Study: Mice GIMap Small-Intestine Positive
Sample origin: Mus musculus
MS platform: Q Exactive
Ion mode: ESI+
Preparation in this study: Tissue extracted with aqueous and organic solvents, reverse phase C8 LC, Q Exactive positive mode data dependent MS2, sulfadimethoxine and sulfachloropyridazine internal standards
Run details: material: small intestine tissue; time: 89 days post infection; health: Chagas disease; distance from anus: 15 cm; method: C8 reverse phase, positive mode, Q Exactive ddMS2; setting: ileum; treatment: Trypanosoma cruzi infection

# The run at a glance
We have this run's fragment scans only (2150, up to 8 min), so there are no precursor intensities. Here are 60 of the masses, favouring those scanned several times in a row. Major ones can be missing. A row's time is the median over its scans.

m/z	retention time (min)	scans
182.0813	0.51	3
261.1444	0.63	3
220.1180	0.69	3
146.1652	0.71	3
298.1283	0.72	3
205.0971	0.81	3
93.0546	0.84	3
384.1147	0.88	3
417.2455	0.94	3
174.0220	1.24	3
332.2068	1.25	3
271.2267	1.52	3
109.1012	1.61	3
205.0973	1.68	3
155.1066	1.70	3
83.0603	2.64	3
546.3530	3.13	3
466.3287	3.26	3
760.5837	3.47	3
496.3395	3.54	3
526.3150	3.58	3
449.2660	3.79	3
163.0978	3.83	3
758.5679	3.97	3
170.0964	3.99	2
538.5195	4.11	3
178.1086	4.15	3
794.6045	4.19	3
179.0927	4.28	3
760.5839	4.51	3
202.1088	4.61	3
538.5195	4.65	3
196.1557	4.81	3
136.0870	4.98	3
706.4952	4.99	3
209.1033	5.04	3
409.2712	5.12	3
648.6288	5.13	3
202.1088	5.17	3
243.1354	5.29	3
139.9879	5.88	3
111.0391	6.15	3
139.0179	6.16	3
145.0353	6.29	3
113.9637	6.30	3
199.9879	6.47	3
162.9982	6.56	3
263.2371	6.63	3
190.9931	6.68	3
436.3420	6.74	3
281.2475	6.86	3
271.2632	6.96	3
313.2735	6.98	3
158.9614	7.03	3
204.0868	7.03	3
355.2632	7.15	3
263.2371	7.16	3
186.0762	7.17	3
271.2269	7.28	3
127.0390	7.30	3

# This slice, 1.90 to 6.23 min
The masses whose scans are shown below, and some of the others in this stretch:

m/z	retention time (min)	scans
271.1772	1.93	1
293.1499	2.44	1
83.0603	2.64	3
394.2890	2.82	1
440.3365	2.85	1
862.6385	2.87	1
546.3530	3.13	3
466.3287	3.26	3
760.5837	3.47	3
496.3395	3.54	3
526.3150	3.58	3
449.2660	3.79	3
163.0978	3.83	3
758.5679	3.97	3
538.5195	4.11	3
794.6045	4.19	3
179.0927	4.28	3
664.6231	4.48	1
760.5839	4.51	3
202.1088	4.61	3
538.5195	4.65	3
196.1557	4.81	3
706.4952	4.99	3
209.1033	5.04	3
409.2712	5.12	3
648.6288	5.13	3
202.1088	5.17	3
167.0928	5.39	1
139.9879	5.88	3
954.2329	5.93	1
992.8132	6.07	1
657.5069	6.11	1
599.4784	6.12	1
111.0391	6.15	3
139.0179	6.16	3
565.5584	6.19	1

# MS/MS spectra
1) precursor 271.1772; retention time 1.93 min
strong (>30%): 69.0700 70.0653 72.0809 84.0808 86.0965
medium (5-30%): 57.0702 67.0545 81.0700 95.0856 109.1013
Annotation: Best ion formula, uncertain: C12H23N4O3+.
Assigned peaks: m/z 109.1013 C8H13+; m/z 95.0856 C7H11+; m/z 86.0965 C5H12N+; m/z 84.0808 C5H10N+; m/z 81.0700 C6H9+; m/z 72.0809 C4H10N+; m/z 70.0653 C4H8N+; m/z 69.0700 C5H9+; m/z 67.0545 C5H7+; m/z 57.0702 C4H9+
Possible structures for C12H22N4O3 [M+H]+ (probability): 11% CCCC=CC(=O)NC(CCCNC(=N)N)C(=O)O (in silico); 89% something else

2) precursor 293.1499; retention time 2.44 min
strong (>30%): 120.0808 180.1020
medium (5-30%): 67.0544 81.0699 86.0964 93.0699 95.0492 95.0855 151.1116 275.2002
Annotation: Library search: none. Tentative formulas, best first: C15H21N2O4+ 0.40. Low-mass fragments fit 151.1116 C10H15O+, 120.0808 C8H10N+, 95.0855 C7H11+, 95.0492 C6H7O+, 93.0699 C7H9+, 86.0964 C5H12N+, 81.0699 C6H9+, 67.0544 C5H7+. Commonly read as 120.0808 (phenylalanine immonium), though other structures fit.

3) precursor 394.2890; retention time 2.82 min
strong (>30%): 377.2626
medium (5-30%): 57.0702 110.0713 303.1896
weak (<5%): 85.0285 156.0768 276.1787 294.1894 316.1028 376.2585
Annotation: Best ion formula, uncertain: C21H37N4O3+. What was isolated is the M+1 isotope of that ion.

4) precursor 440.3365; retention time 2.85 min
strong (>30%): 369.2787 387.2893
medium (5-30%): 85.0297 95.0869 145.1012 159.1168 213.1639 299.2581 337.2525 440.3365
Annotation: [M+NH4]+ of C25H42O5: Cholic Acid, Methyl Ester, COC(=O)CCC(C)C1CCC2C3C(O)CC4CC(O)CCC4(C)C3CC(O)C12C, or an isomer much like it. Likely class: Steroids and steroid derivatives.
Assigned peaks: m/z 440.3365 C25H46NO5+ precursor; m/z 387.2893 C25H39O3+ (loss of 2 H2O + NH3); m/z 369.2787 C25H37O2+; m/z 337.2525 C24H33O+; m/z 299.2581 C18H35O3+; m/z 213.1639 C16H21+; m/z 159.1168 C12H15+; m/z 145.1012 C11H13+
Possible structures for C25H42O5 [M+NH4]+ (probability): 28% Cholic Acid, Methyl Ester, COC(=O)CCC(C)C1CCC2C3C(O)CC4CC(O)CCC4(C)C3CC(O)C12C; 6% CC(CC(C)C1CCC2C3C(O)CC4CC(O)CCC4(C)C3CC(O)C12C)C(=O)O; 3% COC(=O)CCC(C)C1CC(O)C2C3C(O)CC4CC(O)CCC4(C)C3CCC12C; 63% something else

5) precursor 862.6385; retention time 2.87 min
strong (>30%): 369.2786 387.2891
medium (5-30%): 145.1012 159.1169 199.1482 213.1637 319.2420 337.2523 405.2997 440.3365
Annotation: Appears at about the same time as scan 4, and together they fit one molecule, C25H42O5, as [M+NH4]+ there and [2M+NH4]+ here. Tentatively Cholic Acid, Methyl Ester, COC(=O)CCC(C)C1CCC2C3C(O)CC4CC(O)CCC4(C)C3CC(O)C12C or a related isomer (C25H42O5, [2M+NH4]+). Another ion of the same compound would help confirm this.
Assigned peaks: m/z 440.3365 C25H46NO5+; m/z 405.2997 C25H41O4+; m/z 387.2891 C25H39O3+; m/z 369.2786 C25H37O2+; m/z 337.2523 C24H33O+; m/z 319.2420 C24H31+; m/z 213.1637 C16H21+; m/z 199.1482 C15H19+; m/z 159.1169 C12H15+; m/z 145.1012 C11H13+

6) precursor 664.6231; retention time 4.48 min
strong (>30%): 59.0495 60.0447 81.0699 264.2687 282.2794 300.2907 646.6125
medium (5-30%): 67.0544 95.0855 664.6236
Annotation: Probably Cer 42:2;O3, C42H81NO4, as [M+H]+.
Assigned peaks: m/z 664.6236 C42H82NO4+ precursor; m/z 646.6125 C42H80NO3+ (loss of H2O); m/z 300.2907 C18H38NO2+; m/z 282.2794 C18H36NO+; m/z 264.2687 C18H34N+; m/z 95.0855 C7H11+; m/z 81.0699 C6H9+; m/z 67.0544 C5H7+; m/z 60.0447 C2H6NO+; m/z 59.0495 C3H7O+

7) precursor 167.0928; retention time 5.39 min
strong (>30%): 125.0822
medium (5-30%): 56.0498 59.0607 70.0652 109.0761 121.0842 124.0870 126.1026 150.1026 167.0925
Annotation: Ion C7H11N4O+, likely [M+H]+ of C7H10N4O; structure open. Likely class: Organonitrogen compounds.
Assigned peaks: m/z 167.0925 C7H11N4O+ precursor; m/z 125.0822 C5H9N4+ (loss of C2H2O); m/z 124.0870 C6H10N3+ (loss of HNCO); m/z 109.0761 C6H9N2+ (loss of CH2N2O); m/z 70.0652 C4H8N+ (loss of C3H3N3O); m/z 59.0607 C2H7N2+; m/z 56.0498 C3H6N+
Possible structures for C7H10N4O [M+H]+ (probability): 9% CC(=O)Nc1nc(C)nc(C)n1 (in silico); 5% CC(=O)Nc1nnc(C)c(C)n1 (in silico); 4% N-(4-amino-2-methylpyrimidin-5-yl)acetamide, CC(=O)Nc1cnc(C)nc1N; 82% something else

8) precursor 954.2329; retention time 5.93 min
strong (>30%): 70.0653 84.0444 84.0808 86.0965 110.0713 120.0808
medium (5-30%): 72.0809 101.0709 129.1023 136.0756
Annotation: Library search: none. No formula scored well. Low-mass fragments fit 136.0756 C8H10NO+, 129.1023 C6H13N2O+, 120.0808 C8H10N+, 110.0713 C5H8N3+, 101.0709 C4H9N2O+, 86.0965 C5H12N+, 84.0808 C5H10N+, 84.0444 C4H6NO+, 72.0809 C4H10N+, 70.0653 C4H8N+. Commonly read as 120.0808 (phenylalanine immonium), 110.0713 (histidine immonium), 86.0965 (leucine or isoleucine immonium), though other structures fit.

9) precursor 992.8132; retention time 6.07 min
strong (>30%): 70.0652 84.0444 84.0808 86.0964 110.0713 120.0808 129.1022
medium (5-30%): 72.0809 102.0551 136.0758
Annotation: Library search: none. No formula scored well. Low-mass fragments fit 136.0758 C8H10NO+, 129.1022 C6H13N2O+, 120.0808 C8H10N+, 110.0713 C5H8N3+, 102.0551 C4H8NO2+, 86.0964 C5H12N+, 84.0808 C5H10N+, 84.0444 C4H6NO+, 72.0809 C4H10N+, 70.0652 C4H8N+. Commonly read as 136.0758 (tyrosine immonium), 120.0808 (phenylalanine immonium), 110.0713 (histidine immonium), though other structures fit.

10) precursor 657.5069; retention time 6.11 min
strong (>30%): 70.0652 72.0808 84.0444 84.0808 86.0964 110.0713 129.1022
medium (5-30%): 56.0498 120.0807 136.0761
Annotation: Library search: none. No formula scored well. Low-mass fragments fit 136.0761 C8H10NO+, 129.1022 C6H13N2O+, 120.0807 C8H10N+, 110.0713 C5H8N3+, 86.0964 C5H12N+, 84.0808 C5H10N+, 84.0444 C4H6NO+, 72.0808 C4H10N+, 70.0652 C4H8N+, 56.0498 C3H6N+. Commonly read as 120.0807 (phenylalanine immonium), 110.0713 (histidine immonium), 86.0964 (leucine or isoleucine immonium), though other structures fit.

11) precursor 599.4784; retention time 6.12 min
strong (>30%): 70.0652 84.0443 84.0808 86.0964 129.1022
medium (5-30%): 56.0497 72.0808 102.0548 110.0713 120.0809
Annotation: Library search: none. No formula scored well. Low-mass fragments fit 129.1022 C6H13N2O+, 120.0809 C8H10N+, 110.0713 C5H8N3+, 102.0548 C4H8NO2+, 86.0964 C5H12N+, 84.0808 C5H10N+, 84.0443 C4H6NO+, 72.0808 C4H10N+, 70.0652 C4H8N+, 56.0497 C3H6N+. Commonly read as 120.0809 (phenylalanine immonium), 110.0713 (histidine immonium), 86.0964 (leucine or isoleucine immonium), though other structures fit.

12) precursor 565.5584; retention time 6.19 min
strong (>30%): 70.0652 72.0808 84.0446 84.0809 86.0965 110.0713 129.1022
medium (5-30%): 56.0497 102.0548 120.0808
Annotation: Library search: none. No formula scored well. Low-mass fragments fit 129.1022 C6H13N2O+, 120.0808 C8H10N+, 110.0713 C5H8N3+, 102.0548 C4H8NO2+, 86.0965 C5H12N+, 84.0809 C5H10N+, 84.0446 C4H6NO+, 72.0808 C4H10N+, 70.0652 C4H8N+, 56.0497 C3H6N+. Commonly read as 120.0808 (phenylalanine immonium), 110.0713 (histidine immonium), 86.0965 (leucine or isoleucine immonium), though other structures fit.

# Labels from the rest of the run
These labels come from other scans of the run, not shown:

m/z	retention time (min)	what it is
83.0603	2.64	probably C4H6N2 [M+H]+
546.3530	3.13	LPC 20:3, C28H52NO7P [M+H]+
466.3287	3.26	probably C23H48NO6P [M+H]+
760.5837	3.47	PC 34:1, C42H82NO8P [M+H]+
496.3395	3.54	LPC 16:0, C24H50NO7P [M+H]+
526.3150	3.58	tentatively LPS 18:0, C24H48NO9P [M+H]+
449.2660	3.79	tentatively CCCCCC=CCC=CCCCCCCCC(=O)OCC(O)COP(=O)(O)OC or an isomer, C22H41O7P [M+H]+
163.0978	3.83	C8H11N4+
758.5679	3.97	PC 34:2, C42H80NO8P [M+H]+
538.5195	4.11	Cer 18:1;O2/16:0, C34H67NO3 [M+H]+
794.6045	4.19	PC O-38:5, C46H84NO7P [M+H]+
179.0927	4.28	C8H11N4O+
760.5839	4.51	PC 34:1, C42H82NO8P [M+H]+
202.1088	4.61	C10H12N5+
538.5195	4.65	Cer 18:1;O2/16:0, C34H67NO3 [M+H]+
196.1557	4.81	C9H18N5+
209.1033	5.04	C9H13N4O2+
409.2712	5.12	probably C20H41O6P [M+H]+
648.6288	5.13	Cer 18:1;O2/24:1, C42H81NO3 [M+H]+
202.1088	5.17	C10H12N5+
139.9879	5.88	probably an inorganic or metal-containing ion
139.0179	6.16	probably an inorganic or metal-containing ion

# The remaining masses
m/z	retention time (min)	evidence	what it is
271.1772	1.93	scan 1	tentatively C12H23N4O3+
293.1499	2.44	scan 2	unknown
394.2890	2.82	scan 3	perhaps an isotope peak of C21H37N4O3+
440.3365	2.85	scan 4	Cholic Acid, Methyl Ester or an isomer, C25H42O5 [M+NH4]+
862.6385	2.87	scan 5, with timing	probably [2M+NH4]+ of the molecule that gives 440.3365 (Cholic Acid, Methyl Ester or an isomer)
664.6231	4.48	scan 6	likely Cer 42:2;O3, C42H81NO4 [M+H]+
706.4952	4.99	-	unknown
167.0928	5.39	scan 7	probably C7H10N4O [M+H]+
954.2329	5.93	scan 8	unknown
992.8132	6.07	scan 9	unknown
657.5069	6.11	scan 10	unknown
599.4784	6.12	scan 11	unknown
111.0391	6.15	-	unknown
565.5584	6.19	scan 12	unknown

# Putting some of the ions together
- At 2.85 min, 2 masses probably come from one molecule, Cholic Acid, Methyl Ester or an isomer (C25H42O5): 440.3365 [M+NH4]+ and 862.6385 [2M+NH4]+.